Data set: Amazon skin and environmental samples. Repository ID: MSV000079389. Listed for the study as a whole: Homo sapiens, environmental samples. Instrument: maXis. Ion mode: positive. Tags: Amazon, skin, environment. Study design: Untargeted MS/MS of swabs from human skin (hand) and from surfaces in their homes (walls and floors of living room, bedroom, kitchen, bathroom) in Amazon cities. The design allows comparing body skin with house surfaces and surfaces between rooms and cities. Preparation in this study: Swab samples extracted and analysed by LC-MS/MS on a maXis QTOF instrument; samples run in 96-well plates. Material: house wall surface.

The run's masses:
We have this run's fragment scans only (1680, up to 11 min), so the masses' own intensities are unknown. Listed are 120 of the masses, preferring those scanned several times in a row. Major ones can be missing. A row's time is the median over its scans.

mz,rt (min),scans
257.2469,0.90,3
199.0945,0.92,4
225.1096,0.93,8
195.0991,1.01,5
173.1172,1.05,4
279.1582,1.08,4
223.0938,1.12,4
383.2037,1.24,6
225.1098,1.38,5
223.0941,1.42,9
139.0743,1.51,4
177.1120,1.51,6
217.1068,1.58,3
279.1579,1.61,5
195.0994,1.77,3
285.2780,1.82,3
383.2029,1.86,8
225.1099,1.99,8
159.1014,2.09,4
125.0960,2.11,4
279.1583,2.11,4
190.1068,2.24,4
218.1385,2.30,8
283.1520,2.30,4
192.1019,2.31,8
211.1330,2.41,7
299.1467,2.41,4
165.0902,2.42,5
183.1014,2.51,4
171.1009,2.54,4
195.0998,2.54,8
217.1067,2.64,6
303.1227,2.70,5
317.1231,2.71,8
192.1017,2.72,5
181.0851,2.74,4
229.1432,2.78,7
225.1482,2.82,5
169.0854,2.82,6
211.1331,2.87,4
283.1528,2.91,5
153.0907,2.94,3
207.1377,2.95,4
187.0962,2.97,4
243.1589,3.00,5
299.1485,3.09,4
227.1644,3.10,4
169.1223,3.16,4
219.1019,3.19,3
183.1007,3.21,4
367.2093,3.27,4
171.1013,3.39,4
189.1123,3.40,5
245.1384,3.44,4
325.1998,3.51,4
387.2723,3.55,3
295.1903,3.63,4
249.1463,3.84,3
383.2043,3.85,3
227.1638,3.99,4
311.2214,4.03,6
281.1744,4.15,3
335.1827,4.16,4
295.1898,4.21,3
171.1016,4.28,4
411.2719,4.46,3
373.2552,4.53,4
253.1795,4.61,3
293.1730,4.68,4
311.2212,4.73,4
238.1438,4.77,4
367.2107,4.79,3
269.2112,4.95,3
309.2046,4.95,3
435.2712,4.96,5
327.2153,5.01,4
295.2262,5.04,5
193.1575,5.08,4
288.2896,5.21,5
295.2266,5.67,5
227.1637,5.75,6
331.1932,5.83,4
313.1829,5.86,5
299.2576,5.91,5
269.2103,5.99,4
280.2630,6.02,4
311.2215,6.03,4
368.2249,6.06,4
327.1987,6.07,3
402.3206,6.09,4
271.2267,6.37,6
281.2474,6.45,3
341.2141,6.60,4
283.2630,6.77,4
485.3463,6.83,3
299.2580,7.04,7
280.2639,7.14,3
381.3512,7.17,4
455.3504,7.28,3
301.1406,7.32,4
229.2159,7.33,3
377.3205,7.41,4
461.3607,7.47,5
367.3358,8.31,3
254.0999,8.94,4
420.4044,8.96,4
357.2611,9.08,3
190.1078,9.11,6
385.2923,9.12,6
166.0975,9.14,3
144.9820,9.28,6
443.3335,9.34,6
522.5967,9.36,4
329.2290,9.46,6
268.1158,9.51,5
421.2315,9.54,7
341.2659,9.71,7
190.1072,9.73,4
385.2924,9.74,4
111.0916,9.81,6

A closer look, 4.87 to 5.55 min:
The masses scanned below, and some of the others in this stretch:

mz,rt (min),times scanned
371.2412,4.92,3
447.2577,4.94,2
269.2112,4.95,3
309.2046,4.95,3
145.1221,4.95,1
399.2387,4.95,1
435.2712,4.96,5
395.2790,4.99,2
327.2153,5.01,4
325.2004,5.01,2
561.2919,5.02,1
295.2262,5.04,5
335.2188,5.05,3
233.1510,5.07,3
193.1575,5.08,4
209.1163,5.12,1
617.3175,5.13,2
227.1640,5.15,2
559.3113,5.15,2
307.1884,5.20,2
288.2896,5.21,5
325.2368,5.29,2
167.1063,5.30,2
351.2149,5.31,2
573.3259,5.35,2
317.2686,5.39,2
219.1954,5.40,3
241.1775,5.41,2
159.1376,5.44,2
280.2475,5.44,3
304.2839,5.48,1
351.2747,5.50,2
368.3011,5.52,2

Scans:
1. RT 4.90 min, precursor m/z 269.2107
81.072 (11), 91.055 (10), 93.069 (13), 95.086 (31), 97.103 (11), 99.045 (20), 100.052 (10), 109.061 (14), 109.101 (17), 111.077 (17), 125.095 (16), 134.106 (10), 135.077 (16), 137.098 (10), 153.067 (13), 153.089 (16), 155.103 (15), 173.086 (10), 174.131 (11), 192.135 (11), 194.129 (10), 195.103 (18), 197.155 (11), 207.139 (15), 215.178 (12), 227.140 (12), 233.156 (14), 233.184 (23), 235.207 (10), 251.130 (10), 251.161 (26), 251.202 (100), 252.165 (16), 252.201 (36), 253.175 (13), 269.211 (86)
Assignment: Best ion formula, uncertain: C16H29O3+.

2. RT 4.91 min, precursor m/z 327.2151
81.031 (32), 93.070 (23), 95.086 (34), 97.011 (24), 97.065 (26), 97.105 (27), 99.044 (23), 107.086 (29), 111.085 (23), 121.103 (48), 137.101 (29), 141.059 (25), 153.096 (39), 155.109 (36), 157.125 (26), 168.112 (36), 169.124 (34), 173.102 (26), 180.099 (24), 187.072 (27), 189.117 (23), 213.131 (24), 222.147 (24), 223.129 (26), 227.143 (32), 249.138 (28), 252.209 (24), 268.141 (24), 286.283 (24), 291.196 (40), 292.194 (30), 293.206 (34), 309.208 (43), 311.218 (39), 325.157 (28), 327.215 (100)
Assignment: Best ion formula, uncertain: C18H31O5+. This scan alone may not settle the call. Some main peaks are unassigned, so the spectrum may be mixed.

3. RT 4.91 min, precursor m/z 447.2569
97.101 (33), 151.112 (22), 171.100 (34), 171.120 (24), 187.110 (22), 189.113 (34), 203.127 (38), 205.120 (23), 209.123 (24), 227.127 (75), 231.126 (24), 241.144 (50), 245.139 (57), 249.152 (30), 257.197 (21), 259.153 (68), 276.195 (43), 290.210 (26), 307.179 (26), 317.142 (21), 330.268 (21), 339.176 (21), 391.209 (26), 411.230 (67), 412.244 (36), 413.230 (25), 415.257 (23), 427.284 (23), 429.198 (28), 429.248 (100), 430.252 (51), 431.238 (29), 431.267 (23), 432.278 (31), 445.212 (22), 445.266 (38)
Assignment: Precursor loses H2O to 429.248. By mass alone: 151.112 C10H15O+, 97.101 C7H13+. Formula: undetermined. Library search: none.

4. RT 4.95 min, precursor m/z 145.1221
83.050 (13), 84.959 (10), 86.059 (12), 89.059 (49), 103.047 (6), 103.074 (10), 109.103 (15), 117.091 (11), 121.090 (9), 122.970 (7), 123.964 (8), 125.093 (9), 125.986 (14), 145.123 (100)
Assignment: C8H17O2+; most likely C8H16O2 as [M+H]+. No structure assigned.

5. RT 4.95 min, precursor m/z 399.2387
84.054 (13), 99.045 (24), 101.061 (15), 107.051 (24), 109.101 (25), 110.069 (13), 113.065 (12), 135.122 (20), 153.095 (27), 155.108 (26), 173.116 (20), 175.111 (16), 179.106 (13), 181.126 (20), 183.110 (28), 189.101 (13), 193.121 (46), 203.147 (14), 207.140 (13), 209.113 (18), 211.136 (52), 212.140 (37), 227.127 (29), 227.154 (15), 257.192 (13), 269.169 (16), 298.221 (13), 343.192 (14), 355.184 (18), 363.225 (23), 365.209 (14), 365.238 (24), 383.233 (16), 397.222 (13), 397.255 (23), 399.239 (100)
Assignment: Best ion formula, uncertain: C21H35O7+.

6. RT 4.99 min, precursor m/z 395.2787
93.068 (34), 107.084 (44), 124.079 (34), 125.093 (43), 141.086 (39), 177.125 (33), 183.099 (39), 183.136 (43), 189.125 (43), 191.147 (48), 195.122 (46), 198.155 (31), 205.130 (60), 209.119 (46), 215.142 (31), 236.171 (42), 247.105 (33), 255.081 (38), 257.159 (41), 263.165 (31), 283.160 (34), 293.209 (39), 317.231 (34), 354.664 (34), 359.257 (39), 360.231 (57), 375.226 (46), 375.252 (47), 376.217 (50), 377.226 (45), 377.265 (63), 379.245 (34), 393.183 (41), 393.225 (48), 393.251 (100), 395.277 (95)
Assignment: Best ion formula, uncertain: C23H39O5+. This scan alone may not settle the call. Some main peaks are unassigned, so the spectrum may be mixed.

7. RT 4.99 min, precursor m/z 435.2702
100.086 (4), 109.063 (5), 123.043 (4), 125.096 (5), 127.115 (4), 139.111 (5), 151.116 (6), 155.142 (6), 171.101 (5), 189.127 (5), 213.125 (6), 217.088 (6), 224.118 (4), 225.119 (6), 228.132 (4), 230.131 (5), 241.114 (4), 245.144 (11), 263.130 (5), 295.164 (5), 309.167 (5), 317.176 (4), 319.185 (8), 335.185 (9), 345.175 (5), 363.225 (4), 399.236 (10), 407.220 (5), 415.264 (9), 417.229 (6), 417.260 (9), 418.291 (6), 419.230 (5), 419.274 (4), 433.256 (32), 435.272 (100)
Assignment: Precursor loses H2O to 417.260, HF to 415.264. Formula: undetermined. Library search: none.

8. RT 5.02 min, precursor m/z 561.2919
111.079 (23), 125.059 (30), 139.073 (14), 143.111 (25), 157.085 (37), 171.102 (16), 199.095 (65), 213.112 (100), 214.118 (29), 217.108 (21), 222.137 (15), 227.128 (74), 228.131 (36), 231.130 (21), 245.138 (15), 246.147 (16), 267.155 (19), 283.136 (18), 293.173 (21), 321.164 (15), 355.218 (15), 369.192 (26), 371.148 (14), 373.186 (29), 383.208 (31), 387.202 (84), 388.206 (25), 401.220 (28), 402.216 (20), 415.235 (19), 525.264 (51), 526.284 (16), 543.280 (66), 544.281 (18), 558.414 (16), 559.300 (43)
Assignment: Best ion formula, uncertain: C27H45O12+.

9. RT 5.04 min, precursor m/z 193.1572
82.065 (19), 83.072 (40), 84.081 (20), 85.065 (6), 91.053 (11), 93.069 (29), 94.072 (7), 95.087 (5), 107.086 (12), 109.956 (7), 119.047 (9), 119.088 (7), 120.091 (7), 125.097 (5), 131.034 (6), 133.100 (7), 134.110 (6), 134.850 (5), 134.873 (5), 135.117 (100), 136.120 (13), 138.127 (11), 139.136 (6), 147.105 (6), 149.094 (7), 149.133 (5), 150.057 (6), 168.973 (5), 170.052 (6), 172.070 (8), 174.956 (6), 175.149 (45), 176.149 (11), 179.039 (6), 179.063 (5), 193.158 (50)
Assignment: By mass alone: 135.117 C10H15+, 133.100 C10H13+, 107.086 C8H11+, 93.069 C7H9+, 85.065 C5H9O+. Formula: undetermined. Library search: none.

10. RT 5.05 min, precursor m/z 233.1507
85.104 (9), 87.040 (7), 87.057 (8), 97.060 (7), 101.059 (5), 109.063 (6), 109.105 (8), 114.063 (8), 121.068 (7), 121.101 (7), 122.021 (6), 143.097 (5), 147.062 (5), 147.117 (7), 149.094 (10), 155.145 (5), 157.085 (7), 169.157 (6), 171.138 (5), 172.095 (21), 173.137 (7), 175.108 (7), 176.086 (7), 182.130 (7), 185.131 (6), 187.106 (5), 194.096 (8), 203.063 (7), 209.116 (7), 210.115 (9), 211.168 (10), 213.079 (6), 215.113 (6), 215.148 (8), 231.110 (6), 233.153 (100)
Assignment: By mass alone: 121.101 C9H13+. Formula: undetermined. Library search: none.

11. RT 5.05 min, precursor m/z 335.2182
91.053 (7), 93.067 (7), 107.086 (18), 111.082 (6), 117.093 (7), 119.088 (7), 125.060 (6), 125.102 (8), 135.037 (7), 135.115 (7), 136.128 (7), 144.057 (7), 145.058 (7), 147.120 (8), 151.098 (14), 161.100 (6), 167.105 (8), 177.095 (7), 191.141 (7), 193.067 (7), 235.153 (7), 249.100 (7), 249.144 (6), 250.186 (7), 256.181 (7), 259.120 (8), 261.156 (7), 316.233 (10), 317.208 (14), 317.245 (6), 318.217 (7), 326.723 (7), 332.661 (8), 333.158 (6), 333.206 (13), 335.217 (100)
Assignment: Best ion formula, uncertain: C18H32NaO4+. This scan alone may not settle the call.

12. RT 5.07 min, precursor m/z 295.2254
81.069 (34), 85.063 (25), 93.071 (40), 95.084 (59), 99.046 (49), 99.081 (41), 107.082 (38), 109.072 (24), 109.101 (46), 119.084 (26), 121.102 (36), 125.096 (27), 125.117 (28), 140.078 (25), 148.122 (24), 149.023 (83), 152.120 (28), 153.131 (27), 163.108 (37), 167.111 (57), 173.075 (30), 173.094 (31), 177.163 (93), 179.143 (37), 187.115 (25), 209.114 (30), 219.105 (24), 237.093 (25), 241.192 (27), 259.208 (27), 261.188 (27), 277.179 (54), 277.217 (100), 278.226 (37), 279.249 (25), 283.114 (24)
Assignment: Composition C18H31O3+; not identified further. This scan alone may not settle the call.

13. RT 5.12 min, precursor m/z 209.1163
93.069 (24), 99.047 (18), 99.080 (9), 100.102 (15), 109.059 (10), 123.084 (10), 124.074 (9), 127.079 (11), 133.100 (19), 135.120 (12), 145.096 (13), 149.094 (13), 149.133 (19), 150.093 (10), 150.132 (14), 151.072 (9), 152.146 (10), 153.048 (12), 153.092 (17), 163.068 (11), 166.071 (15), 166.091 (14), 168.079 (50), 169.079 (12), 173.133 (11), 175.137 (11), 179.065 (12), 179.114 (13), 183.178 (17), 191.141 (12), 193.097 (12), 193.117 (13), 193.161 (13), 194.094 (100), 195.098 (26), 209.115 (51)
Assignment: Precursor loses C2H4O2 to 149.094. By mass alone: 149.133 C11H17+. Formula candidates: C12H17O3+ 0.13. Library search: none.

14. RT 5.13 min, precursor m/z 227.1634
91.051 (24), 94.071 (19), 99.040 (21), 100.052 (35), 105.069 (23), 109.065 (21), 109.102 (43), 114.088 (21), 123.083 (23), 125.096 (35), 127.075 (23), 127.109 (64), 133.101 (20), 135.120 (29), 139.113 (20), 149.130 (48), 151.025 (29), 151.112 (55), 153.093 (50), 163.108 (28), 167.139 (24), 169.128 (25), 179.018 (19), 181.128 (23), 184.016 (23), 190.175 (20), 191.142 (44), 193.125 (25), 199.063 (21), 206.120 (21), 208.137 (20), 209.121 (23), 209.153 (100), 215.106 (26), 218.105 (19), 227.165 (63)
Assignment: Best ion formula, uncertain: C13H23O3+. Some main peaks are unassigned, so the spectrum may be mixed.

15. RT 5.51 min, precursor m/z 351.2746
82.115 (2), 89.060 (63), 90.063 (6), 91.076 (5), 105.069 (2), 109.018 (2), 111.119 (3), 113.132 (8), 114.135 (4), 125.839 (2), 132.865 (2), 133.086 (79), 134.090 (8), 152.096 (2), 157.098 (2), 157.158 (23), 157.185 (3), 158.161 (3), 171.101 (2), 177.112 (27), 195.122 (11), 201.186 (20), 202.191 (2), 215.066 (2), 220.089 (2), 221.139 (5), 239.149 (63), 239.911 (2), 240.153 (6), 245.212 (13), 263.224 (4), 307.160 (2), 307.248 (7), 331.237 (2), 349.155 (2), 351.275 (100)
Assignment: C18H39O6+; most likely C18H38O6 as [M+H]+. No structure assigned. Likely class: Organooxygen compounds.
Peak formulas, by exact mass: 351.275 = C18H39O6+ (precursor); 307.248 = C16H35O5+ (C2H4O lost); 245.212 = C14H29O3+; 239.149 = C10H23O6+; 221.139 = C10H21O5+; 201.186 = C12H25O2+; 195.122 = C8H19O5+; 177.112 = C8H17O4+; 157.158 = C10H21O+; 133.086 = C6H13O3+; 113.132 = C8H17+; 91.076 = C4H11O2+; 89.060 = C4H9O2+
Structure candidates for C18H38O6 [M+H]+, most likely first: 3,6,9,12,15-Pentaoxatricosan-1-ol, CCCCCCCCOCCOCCOCCOCCOCCO, p=27%; something else, p=73%

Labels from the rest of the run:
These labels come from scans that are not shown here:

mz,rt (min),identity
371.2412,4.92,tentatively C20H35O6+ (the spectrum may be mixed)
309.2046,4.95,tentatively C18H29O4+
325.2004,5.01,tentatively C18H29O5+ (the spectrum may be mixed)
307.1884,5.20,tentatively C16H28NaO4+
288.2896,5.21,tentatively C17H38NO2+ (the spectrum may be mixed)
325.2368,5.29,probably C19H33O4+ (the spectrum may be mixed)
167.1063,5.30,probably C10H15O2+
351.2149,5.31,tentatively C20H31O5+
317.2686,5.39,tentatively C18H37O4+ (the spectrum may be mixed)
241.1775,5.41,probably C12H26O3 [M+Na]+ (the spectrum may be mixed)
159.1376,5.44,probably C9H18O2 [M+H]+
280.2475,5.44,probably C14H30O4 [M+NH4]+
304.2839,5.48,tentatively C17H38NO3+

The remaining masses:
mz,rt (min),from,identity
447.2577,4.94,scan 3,unknown
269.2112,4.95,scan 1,tentatively C16H29O3+
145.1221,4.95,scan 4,probably C8H16O2 [M+H]+
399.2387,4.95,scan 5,tentatively C21H35O7+
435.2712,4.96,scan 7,unknown
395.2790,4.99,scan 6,tentatively C23H39O5+ (the spectrum may be mixed)
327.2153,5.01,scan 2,tentatively C18H31O5+ (the spectrum may be mixed)
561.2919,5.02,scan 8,tentatively C27H45O12+
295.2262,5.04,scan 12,probably C18H31O3+
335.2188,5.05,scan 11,tentatively C18H32NaO4+
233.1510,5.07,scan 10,unknown
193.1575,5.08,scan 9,unknown
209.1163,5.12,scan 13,unknown
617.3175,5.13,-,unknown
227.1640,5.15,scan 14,tentatively C13H23O3+ (the spectrum may be mixed)
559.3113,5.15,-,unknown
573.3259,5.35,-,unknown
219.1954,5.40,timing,probably [M+H]+ of the molecule that gives 241.1775 (C12H26O3)
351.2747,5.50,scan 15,"probably C18H38O6 [M+H]+, in a PEG-type series, so probably a contaminant"
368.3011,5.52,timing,"probably [M+NH4]+ of the molecule that gives 351.2747 (C18H38O6), in a PEG-type series, so probably a contaminant"

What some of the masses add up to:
- At 5.41 min, 2 masses probably come from one molecule, C12H26O3: 241.1775 [M+Na]+ and 219.1954 [M+H]+.
- At 5.50 min, 2 masses probably come from one molecule, C18H38O6, in a PEG-type series, so probably a contaminant: 351.2747 [M+H]+ and 368.3011 [M+NH4]+.